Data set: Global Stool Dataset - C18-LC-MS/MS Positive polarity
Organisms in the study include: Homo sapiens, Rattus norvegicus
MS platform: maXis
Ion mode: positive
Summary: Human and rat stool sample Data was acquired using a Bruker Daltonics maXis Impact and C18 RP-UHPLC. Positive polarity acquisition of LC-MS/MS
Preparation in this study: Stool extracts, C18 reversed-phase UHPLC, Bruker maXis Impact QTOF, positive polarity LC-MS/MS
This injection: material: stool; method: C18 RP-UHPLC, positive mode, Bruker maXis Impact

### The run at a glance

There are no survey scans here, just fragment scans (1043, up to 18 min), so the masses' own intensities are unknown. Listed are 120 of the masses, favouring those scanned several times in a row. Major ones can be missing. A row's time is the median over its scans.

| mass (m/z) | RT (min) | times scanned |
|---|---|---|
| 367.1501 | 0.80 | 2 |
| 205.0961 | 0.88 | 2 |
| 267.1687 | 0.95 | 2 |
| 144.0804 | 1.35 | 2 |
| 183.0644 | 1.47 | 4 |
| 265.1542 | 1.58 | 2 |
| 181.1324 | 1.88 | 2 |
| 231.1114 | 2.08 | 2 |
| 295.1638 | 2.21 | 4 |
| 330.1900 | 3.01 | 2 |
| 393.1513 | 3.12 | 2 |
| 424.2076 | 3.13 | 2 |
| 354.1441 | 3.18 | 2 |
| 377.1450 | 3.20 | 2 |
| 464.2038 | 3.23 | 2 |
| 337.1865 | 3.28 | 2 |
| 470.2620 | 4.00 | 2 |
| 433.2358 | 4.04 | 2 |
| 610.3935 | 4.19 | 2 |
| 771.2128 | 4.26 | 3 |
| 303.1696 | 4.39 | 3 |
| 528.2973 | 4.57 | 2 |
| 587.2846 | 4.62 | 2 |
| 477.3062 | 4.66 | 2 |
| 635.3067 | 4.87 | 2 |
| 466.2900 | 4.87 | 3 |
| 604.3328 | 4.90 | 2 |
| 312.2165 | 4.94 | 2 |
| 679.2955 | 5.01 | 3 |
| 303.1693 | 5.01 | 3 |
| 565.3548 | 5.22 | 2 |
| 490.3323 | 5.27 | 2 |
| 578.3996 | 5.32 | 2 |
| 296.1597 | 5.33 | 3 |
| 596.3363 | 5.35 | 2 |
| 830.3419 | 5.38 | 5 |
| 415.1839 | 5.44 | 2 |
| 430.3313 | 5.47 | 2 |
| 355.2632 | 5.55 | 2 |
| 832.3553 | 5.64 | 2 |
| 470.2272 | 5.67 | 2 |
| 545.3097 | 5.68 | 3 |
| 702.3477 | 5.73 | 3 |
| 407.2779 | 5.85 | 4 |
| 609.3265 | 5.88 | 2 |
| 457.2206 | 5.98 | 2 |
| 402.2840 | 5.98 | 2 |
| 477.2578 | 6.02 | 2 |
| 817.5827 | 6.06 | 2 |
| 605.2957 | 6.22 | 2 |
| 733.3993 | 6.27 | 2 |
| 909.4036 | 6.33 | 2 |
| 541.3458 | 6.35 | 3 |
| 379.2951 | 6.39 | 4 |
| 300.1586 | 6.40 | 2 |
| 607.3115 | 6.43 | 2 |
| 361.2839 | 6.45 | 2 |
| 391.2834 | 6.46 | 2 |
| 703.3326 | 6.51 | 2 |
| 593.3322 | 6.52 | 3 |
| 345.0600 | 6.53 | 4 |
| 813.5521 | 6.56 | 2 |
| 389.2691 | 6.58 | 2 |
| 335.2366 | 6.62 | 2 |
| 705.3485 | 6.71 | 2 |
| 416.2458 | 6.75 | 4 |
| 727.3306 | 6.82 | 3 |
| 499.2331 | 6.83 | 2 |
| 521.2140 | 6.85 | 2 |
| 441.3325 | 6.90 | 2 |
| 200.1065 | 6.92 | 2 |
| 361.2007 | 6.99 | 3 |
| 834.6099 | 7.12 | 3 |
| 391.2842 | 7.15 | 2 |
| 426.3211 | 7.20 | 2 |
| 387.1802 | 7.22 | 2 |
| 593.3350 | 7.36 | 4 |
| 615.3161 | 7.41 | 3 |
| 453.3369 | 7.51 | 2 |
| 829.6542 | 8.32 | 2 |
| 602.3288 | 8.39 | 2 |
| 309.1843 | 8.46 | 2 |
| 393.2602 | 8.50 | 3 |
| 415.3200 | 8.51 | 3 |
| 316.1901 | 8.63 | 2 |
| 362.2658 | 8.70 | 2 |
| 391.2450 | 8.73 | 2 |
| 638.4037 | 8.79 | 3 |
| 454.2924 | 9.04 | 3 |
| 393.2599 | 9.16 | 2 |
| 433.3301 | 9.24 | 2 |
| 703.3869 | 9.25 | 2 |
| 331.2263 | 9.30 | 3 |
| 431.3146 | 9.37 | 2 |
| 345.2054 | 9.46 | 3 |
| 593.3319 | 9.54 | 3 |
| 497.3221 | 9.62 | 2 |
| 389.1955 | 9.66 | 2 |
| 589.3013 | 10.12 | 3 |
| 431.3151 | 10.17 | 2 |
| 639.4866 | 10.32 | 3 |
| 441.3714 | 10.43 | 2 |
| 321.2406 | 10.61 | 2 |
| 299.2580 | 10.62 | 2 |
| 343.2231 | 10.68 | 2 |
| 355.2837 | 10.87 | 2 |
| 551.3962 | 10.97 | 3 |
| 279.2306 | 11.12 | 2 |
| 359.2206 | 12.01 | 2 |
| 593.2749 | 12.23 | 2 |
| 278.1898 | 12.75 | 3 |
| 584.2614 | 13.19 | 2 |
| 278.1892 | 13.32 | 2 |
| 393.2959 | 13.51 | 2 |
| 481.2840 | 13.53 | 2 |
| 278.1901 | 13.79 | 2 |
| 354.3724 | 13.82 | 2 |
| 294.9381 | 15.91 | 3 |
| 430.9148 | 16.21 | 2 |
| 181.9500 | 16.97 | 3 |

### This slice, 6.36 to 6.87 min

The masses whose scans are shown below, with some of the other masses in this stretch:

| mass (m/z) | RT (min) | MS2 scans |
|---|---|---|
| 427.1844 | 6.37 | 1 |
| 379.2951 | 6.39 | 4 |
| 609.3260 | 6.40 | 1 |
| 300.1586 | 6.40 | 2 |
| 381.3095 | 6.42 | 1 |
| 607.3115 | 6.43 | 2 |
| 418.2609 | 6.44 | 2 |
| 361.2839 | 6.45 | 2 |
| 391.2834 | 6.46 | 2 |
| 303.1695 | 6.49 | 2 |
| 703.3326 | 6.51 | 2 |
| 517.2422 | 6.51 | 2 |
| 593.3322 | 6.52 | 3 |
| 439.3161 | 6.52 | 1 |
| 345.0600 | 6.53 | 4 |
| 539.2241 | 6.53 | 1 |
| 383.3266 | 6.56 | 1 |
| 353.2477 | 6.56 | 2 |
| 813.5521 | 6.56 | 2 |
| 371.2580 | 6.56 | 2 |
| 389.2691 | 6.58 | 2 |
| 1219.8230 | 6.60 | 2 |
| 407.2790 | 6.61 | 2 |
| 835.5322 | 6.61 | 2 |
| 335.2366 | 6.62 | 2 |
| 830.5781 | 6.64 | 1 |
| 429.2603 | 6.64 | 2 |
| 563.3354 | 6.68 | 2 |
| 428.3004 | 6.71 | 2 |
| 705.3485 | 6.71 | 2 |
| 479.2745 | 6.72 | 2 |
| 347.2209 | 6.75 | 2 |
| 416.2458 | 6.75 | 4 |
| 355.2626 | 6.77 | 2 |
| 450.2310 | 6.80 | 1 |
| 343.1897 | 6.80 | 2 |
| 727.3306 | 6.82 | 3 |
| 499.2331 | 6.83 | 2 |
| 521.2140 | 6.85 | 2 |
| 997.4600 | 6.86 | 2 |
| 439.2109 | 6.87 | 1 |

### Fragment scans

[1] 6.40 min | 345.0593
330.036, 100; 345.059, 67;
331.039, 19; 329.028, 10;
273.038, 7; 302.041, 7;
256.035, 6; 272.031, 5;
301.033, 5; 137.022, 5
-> Ion formula C17H13O8+; adduct and structure open. Estimated probability 0.99. Class: Flavonoids.
Fragment ions:
m/z 137.022 C7H5O3+
m/z 273.038 C14H9O6+
m/z 301.033 C15H9O7+
m/z 329.028 C16H9O8+
m/z 330.036 C16H10O8+•
m/z 345.059 precursor

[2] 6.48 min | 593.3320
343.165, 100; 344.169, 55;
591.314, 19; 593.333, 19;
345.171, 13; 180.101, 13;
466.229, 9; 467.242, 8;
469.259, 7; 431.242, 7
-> Ion C33H45N4O6+, likely [M+H]+ of C33H44N4O6; structure open. Estimated probability 0.81. Class: Tetrapyrroles and derivatives.
Chance of each structure for C33H44N4O6 [M+H]+:
CCC1=C(C)C(=O)NC1CC1=NC(=Cc2[nH]c(CC3NC(=O)C(CC)C3C)c(C)c2CCC(=O)O)C(CCC(=O)O)=C1C (in silico) (12%)
CCC=C(C)C(Cc1[nH]c(C=C2N=C(CC3NC(=O)C(C)=C3CC)C(C)=C2CCC(=O)O)c(CCC(=O)O)c1C)NC=O (4%)
other (84%)
Fragment ions:
m/z 180.101 C10H14NO2+
m/z 344.169 C14H24N4O6+•
m/z 466.229 C26H32N3O5+
m/z 467.242 C28H35O6+
m/z 593.333 precursor

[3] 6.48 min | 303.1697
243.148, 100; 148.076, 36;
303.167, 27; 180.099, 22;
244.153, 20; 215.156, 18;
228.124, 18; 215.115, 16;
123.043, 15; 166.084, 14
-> Best ion formula, uncertain: C17H23N2O3+. Estimated probability 0.62.
Fragment ions:
m/z 123.043 C7H7O2+
m/z 148.076 C9H10NO+
m/z 215.115 C13H15N2O+
m/z 228.124 C14H16N2O+•
m/z 243.148 C15H19N2O+
m/z 303.167 precursor

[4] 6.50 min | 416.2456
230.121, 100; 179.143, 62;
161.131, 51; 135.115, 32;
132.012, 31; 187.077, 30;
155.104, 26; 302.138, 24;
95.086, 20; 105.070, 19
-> Small ions: 105.070 C8H9+, 95.086 C7H11+. No confident formula. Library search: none.

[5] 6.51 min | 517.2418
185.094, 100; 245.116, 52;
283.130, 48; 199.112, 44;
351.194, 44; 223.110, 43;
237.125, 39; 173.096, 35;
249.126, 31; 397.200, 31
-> Ion C28H37O9+, likely [M+H]+ of C28H36O9; structure open. Estimated probability 0.93.
Fragment ions:
m/z 173.096 C12H13O+
m/z 185.094 C13H13O+
m/z 199.112 C14H15O+
m/z 223.110 C16H15O+
m/z 237.125 C17H17O+
m/z 245.116 C15H17O3+
m/z 249.126 C18H17O+
m/z 283.130 C18H19O3+
m/z 351.194 C23H27O3+
m/z 397.200 C24H29O5+

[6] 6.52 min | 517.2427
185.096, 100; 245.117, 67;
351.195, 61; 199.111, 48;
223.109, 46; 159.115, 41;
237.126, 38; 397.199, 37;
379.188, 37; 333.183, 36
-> Ion C28H37O9+, likely [M+H]+ of C28H36O9; structure open. Estimated probability 0.89.
Fragment ions:
m/z 159.115 C12H15+
m/z 185.096 C13H13O+
m/z 199.111 C14H15O+
m/z 237.126 C17H17O+
m/z 245.117 C15H17O3+
m/z 333.183 C23H25O2+
m/z 351.195 C23H27O3+
m/z 379.188 C24H27O4+
m/z 397.199 C24H29O5+

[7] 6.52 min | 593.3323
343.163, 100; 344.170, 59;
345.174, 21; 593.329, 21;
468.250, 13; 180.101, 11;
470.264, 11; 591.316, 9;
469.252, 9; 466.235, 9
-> Ion C33H45N4O6+, likely [M+H]+ of C33H44N4O6; structure open. Estimated probability 0.83. Class: Tetrapyrroles and derivatives.
Chance of each structure for C33H44N4O6 [M+H]+:
CCC1=C(C)C(=O)NC1CC1=NC(=Cc2[nH]c(CC3NC(=O)C(CC)C3C)c(C)c2CCC(=O)O)C(CCC(=O)O)=C1C (in silico) (12%)
CCC=C(C)C(Cc1[nH]c(C=C2N=C(CC3NC(=O)C(C)=C3CC)C(C)=C2CCC(=O)O)c(CCC(=O)O)c1C)NC=O (4%)
other (84%)
Fragment ions:
m/z 180.101 C10H14NO2+
m/z 343.163 C19H23N2O4+
m/z 344.170 C19H24N2O4+•
m/z 593.329 precursor

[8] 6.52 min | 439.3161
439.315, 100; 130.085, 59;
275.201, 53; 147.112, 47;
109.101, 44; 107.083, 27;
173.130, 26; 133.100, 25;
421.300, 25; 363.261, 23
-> Small ions: 147.112 C6H15N2O2+, 133.100 C10H13+, 109.101 C8H13+. No confident formula. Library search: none.

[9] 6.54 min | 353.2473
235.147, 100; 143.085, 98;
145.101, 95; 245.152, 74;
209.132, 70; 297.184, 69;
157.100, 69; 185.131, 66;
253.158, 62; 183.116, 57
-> Ion formula C24H33O2+; adduct and structure open. Estimated probability 1.00. Class: Steroids and steroid derivatives. May be an in-source fragment.
Fragment ions:
m/z 143.085 C11H11+
m/z 145.101 C11H13+
m/z 157.100 C12H13+
m/z 183.116 C14H15+
m/z 185.131 C14H17+
m/z 209.132 C16H17+
m/z 235.147 C18H19+
m/z 245.152 C16H21O2+
m/z 253.158 C18H21O+
m/z 297.184 C20H25O2+

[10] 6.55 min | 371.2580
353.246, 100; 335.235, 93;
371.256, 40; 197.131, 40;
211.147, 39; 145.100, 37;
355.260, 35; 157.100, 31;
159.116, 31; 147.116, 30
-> Ion formula C24H35O3+; adduct and structure open. May be an in-source fragment. Estimated probability 1.00.
Fragment ions:
m/z 145.100 C11H13+
m/z 147.116 C11H15+
m/z 157.100 C12H13+
m/z 159.116 C12H15+
m/z 197.131 C15H17+
m/z 211.147 C16H19+
m/z 335.235 C24H31O+
m/z 353.246 C24H33O2+
m/z 371.256 precursor

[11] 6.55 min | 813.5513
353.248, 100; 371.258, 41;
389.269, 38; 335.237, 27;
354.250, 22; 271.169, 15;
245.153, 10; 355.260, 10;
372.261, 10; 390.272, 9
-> Ion formula C48H77O10+; adduct and structure open. Estimated probability 1.00. Class: Steroids and steroid derivatives.
Fragment ions:
m/z 245.153 C16H21O2+
m/z 271.169 C18H23O2+
m/z 335.237 C24H31O+
m/z 353.248 C24H33O2+
m/z 355.260 C24H35O2+
m/z 371.258 C24H35O3+
m/z 389.269 C24H37O4+

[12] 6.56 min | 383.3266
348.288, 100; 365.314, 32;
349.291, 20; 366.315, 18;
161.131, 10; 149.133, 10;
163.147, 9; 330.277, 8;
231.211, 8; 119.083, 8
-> Ion C22H43N2O3+, likely [M+H]+ of C22H42N2O3; structure open. Estimated probability 0.80.
Fragment ions:
m/z 149.133 C11H17+
m/z 161.131 C12H17+
m/z 163.147 C12H19+
m/z 330.277 C22H36NO+
m/z 348.288 C22H38NO2+
m/z 365.314 C22H41N2O2+

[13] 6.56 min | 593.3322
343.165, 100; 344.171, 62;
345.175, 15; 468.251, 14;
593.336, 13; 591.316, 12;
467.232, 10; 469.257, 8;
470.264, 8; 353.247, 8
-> Ion C33H45N4O6+, likely [M+H]+ of C33H44N4O6; structure open. Estimated probability 0.83. Class: Tetrapyrroles and derivatives.
Chance of each structure for C33H44N4O6 [M+H]+:
CCC1=C(C)C(=O)NC1CC1=NC(=Cc2[nH]c(CC3NC(=O)C(CC)C3C)c(C)c2CCC(=O)O)C(CCC(=O)O)=C1C (in silico) (12%)
CCC=C(C)C(Cc1[nH]c(C=C2N=C(CC3NC(=O)C(C)=C3CC)C(C)=C2CCC(=O)O)c(CCC(=O)O)c1C)NC=O (4%)
other (84%)
Fragment ions:
m/z 343.165 C19H23N2O4+
m/z 344.171 C19H24N2O4+•
m/z 353.247 C24H33O2+
m/z 467.232 C30H31N2O3+
m/z 468.251 C31H34NO3+
m/z 469.257 C28H37O6+
m/z 593.336 precursor

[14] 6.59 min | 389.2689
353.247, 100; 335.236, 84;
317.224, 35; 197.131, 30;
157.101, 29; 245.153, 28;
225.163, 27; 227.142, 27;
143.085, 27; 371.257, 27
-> Ion formula C24H37O4+; adduct and structure open. Estimated probability 1.00. Class: Steroids and steroid derivatives.
Fragment ions:
m/z 143.085 C11H11+
m/z 157.101 C12H13+
m/z 197.131 C15H17+
m/z 225.163 C17H21+
m/z 227.142 C16H19O+
m/z 245.153 C16H21O2+
m/z 317.224 C24H29+
m/z 335.236 C24H31O+
m/z 353.247 C24H33O2+
m/z 371.257 C24H35O3+

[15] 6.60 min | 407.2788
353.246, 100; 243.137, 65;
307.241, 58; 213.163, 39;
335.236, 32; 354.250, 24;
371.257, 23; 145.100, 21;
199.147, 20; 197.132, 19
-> Putatively 3-alpha-7-beta-12-keto (C24H38O5, [M+H]+): C1C(=O)C2(C)C(C(C)CCC(=O)O)CCC2C2C(O)CC3CC(O)CCC3(C)C12. Compound class: Steroids and steroid derivatives.
Fragment ions:
m/z 145.100 C11H13+
m/z 197.132 C15H17+
m/z 199.147 C15H19+
m/z 213.163 C16H21+
m/z 307.241 C23H31+
m/z 335.236 C24H31O+
m/z 353.246 C24H33O2+
m/z 371.257 C24H35O3+

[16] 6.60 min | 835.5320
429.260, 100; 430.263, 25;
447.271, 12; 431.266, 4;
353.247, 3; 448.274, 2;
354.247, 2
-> Elutes with scan 15, and the two masses fit one molecule, C24H38O5, as [M+H]+ there and [2M+Na]+ here. The ion is then C48H76NaO10+.

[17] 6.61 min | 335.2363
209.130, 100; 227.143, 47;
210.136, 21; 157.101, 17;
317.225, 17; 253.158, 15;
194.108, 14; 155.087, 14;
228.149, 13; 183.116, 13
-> Ion formula C24H31O+; adduct and structure open. May be an in-source fragment. Estimated probability 0.90.
Fragment ions:
m/z 157.101 C12H13+
m/z 183.116 C14H15+
m/z 194.108 C15H14+•
m/z 209.130 C16H17+
m/z 227.143 C16H19O+
m/z 253.158 C18H21O+
m/z 317.225 C24H29+

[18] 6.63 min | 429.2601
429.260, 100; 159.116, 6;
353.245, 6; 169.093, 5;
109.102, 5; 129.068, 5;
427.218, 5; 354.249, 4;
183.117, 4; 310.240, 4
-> Comes out with scan 15, and the two masses fit one molecule, C24H38O5, as [M+H]+ there and [M+Na]+ here. So this ion is probably C24H38NaO5+.

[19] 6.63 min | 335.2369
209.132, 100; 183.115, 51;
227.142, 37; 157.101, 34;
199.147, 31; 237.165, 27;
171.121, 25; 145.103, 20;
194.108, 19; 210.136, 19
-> Best ion formula, uncertain: C24H31O+. May be an in-source fragment. Much of the strong signal is not assigned to this ion.

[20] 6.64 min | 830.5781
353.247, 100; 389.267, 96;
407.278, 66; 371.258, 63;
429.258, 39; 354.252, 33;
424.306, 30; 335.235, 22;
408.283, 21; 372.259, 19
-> Comes out with scan 15, and the two masses fit one molecule, C24H38O5, as [M+H]+ there and [2M+NH4]+ here. The ion is then C48H80NO10+.
Fragment ions:
m/z 335.235 C24H31O+
m/z 353.247 C24H33O2+
m/z 371.258 C24H35O3+
m/z 389.267 C24H37O4+
m/z 407.278 C24H39O5+
m/z 424.306 C24H42NO5+
m/z 429.258 C33H33+

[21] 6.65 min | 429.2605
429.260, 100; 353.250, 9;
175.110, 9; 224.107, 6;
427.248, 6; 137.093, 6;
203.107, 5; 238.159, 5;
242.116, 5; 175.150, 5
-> Comes out with scan 15, and the two masses fit one molecule, C24H38O5, as [M+H]+ there and [M+Na]+ here. So this ion is probably C24H38NaO5+.

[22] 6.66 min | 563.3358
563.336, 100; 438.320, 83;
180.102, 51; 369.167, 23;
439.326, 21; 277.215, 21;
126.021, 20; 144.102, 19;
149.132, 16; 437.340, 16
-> Small ions: 149.132 C11H17+, 144.102 C7H14NO2+. No confident formula. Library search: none.

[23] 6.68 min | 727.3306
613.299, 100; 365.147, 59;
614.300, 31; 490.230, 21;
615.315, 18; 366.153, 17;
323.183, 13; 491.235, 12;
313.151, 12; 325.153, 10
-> Ion C38H48N4NaO9+, likely [M+Na]+ of C38H48N4O9; structure open. Estimated probability 0.73. Class: Tetrapyrroles and derivatives.

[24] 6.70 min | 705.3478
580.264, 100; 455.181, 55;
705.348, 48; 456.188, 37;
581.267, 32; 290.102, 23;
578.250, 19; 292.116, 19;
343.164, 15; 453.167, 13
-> Ion C38H49N4O9+, likely [M+H]+ of C38H48N4O9; structure open. Estimated probability 0.72. Class: Tetrapyrroles and derivatives. Another ion of the same compound would help confirm this.
Fragment ions:
m/z 290.102 C15H16NO5+
m/z 292.116 C15H18NO5+
m/z 343.164 C19H23N2O4+
m/z 705.348 precursor

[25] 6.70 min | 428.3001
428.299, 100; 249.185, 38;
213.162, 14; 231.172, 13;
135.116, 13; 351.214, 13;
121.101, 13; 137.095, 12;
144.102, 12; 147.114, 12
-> A weak lead: CAR 16:2;O2, C23H41NO6, [M+H]+. Estimated probability 0.67.
Fragment ions:
m/z 121.101 C9H13+
m/z 135.116 C10H15+
m/z 137.095 C9H13O+
m/z 144.102 C7H14NO2+
m/z 213.162 C16H21+
m/z 231.172 C16H23O+
m/z 249.185 C16H25O2+
m/z 351.214 C20H31O5+
m/z 428.299 precursor

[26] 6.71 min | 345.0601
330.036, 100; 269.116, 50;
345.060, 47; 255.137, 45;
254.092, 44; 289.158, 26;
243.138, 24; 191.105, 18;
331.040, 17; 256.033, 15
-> Best ion formula, uncertain: C17H13O8+. Much of the strong signal is not assigned to this ion.

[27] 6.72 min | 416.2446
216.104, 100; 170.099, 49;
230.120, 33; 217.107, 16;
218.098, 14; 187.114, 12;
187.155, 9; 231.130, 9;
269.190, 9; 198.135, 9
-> Best ion formula, uncertain: C21H38NO5S+. A better scan would help confirm this. Estimated probability 0.73.
Fragment ions:
m/z 170.099 C9H16NS+
m/z 187.114 C10H19OS+
m/z 216.104 C10H18NO2S+
m/z 218.098 C13H16NS+
m/z 230.120 C11H20NO2S+
m/z 269.190 C19H25O+

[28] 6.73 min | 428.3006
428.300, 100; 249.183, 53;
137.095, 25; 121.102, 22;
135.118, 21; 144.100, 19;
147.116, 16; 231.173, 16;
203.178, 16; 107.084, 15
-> A weak lead: CAR 16:2;O2, C23H41NO6, [M+H]+. Estimated probability 0.67.
Fragment ions:
m/z 107.084 C8H11+
m/z 121.102 C9H13+
m/z 137.095 C9H13O+
m/z 147.116 C11H15+
m/z 203.178 C15H23+
m/z 231.173 C16H23O+
m/z 249.183 C16H25O2+
m/z 428.300 precursor

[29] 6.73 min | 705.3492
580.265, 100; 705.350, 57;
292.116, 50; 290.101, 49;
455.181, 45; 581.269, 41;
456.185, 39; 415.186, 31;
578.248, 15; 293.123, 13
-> Ion C38H49N4O9+, likely [M+H]+ of C38H48N4O9; structure open. Estimated probability 0.72. Class: Tetrapyrroles and derivatives. Another ion of the same compound would help confirm this.
Fragment ions:
m/z 290.101 C15H16NO5+
m/z 292.116 C15H18NO5+
m/z 705.350 precursor

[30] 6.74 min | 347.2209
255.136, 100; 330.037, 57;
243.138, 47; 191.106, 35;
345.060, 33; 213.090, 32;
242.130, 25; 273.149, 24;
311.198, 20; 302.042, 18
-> Best ion formula, uncertain: C21H31O4+. Much of the strong signal is not assigned to this ion.

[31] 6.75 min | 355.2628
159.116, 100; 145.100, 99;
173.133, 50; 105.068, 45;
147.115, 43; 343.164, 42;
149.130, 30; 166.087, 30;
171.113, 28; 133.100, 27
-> Ion formula C24H35O2+; adduct and structure open.

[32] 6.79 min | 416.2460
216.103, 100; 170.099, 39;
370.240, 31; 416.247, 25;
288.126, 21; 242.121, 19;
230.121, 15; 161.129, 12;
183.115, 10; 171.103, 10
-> Best ion formula, uncertain: C21H38NO5S+. Estimated probability 0.80.
Fragment ions:
m/z 170.099 C9H16NS+
m/z 183.115 C14H15+
m/z 216.103 C10H18NO2S+
m/z 230.121 C11H20NO2S+
m/z 242.121 C12H20NO2S+
m/z 288.126 C13H22NO4S+
m/z 370.240 C20H36NO3S+
m/z 416.247 precursor

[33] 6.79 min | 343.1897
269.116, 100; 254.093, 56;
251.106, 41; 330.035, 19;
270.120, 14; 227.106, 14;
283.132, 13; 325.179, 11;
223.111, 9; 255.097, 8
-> Ion C21H27O4+, likely [M+H]+ of C21H26O4; structure open. Estimated probability 0.88.
Fragment ions:
m/z 223.111 C16H15O+
m/z 227.106 C15H15O2+
m/z 254.093 C16H14O3+•
m/z 269.116 C17H17O3+
m/z 283.132 C18H19O3+
m/z 325.179 C21H25O3+

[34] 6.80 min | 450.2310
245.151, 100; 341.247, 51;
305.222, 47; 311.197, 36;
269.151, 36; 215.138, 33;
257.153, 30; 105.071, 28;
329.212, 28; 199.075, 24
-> No confident formula. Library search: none.

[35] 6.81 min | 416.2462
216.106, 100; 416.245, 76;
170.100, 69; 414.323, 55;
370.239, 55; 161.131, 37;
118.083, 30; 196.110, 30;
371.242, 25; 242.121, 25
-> Best ion formula, uncertain: C21H38NO5S+. Estimated probability 0.53.
Fragment ions:
m/z 161.131 C12H17+
m/z 170.100 C9H16NS+
m/z 196.110 C14H14N+
m/z 216.106 C10H18NO2S+
m/z 242.121 C12H20NO2S+
m/z 370.239 C20H36NO3S+
m/z 416.245 precursor

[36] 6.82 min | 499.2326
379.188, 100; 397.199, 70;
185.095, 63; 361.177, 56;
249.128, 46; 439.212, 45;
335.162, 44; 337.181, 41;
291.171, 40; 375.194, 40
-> Best ion formula, uncertain: C28H35O8+. Estimated probability 0.84.
Fragment ions:
m/z 185.095 C13H13O+
m/z 249.128 C18H17O+
m/z 291.171 C21H23O+
m/z 335.162 C22H23O3+
m/z 361.177 C24H25O3+
m/z 375.194 C25H27O3+
m/z 379.188 C24H27O4+
m/z 397.199 C24H29O5+
m/z 439.212 C26H31O6+

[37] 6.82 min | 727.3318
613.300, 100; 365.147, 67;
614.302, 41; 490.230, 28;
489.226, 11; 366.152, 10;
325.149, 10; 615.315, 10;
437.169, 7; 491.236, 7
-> Ion C38H48N4NaO9+, likely [M+Na]+ of C38H48N4O9; structure open. Estimated probability 0.75. Class: Tetrapyrroles and derivatives.

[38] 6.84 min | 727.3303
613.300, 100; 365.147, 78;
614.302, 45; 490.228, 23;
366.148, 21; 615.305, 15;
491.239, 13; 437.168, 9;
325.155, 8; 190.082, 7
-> Ion C38H48N4NaO9+, likely [M+Na]+ of C38H48N4O9; structure open. Estimated probability 0.75. Class: Tetrapyrroles and derivatives.

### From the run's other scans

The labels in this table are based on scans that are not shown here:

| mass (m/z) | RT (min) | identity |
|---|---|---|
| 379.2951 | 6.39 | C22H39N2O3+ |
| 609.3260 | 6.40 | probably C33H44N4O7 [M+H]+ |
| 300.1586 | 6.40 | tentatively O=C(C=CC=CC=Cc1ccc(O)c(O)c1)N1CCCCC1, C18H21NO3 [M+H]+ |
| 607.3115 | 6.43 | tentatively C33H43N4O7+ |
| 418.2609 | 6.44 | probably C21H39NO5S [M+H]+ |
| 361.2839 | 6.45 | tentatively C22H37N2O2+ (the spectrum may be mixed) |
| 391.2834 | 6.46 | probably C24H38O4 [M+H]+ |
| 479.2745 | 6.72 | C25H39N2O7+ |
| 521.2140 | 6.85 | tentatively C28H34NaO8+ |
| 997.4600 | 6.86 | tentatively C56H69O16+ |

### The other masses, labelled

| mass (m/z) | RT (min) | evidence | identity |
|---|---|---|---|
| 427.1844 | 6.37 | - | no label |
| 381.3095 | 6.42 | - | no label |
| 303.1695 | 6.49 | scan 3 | tentatively C17H23N2O3+ |
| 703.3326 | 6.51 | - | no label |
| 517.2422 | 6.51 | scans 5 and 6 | probably C28H36O9 [M+H]+ |
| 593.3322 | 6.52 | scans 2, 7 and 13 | probably C33H44N4O6 [M+H]+ |
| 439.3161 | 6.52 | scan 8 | no label |
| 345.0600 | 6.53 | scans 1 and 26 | C17H13O8+ |
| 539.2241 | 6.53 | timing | probably [M+Na]+ of the molecule that gives 517.2422 (C28H36O9) |
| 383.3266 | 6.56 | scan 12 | probably C22H42N2O3 [M+H]+ |
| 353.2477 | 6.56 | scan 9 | C24H33O2+ |
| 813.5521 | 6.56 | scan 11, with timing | probably [2M+H]+ of the molecule that gives 407.2790 (putatively 3-alpha-7-beta-12-keto) |
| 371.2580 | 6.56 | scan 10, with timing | probably [M+H-2H2O]+ of the molecule that gives 407.2790 (putatively 3-alpha-7-beta-12-keto) |
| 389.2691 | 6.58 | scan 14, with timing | probably [M+H-H2O]+ of the molecule that gives 407.2790 (putatively 3-alpha-7-beta-12-keto) |
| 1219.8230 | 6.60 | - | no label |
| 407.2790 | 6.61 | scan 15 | putatively 3-alpha-7-beta-12-keto, C24H38O5 [M+H]+ |
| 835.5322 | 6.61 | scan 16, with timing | probably [2M+Na]+ of the molecule that gives 407.2790 (putatively 3-alpha-7-beta-12-keto) |
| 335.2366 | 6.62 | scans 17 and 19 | C24H31O+ |
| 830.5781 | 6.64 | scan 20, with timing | probably [2M+NH4]+ of the molecule that gives 407.2790 (putatively 3-alpha-7-beta-12-keto) |
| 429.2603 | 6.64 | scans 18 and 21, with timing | probably [M+Na]+ of the molecule that gives 407.2790 (putatively 3-alpha-7-beta-12-keto) |
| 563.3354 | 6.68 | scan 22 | no label |
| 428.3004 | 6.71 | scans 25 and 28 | tentatively CAR 16:2;O2, C23H41NO6 [M+H]+ |
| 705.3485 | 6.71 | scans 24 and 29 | probably C38H48N4O9 [M+H]+ |
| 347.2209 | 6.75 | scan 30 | tentatively C21H31O4+ (the spectrum may be mixed) |
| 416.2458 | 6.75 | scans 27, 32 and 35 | tentatively C21H38NO5S+ |
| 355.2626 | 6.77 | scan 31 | probably C24H35O2+ |
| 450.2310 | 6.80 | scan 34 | no label |
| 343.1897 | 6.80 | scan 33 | probably C21H26O4 [M+H]+ |
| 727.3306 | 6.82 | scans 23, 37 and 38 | probably C38H48N4O9 [M+Na]+ |
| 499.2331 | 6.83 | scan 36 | tentatively C28H35O8+ |
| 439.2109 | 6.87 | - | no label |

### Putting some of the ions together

- At 6.51 min, 2 masses probably come from one molecule, C28H36O9: 517.2422 [M+H]+ and 539.2241 [M+Na]+.
- At 6.61 min, 7 masses probably come from one molecule, putatively 3-alpha-7-beta-12-keto (C24H38O5): 407.2790 [M+H]+, 429.2603 [M+Na]+, 389.2691 [M+H-H2O]+, 371.2580 [M+H-2H2O]+, 813.5521 [2M+H]+, 835.5322 [2M+Na]+ and 830.5781 [2M+NH4]+.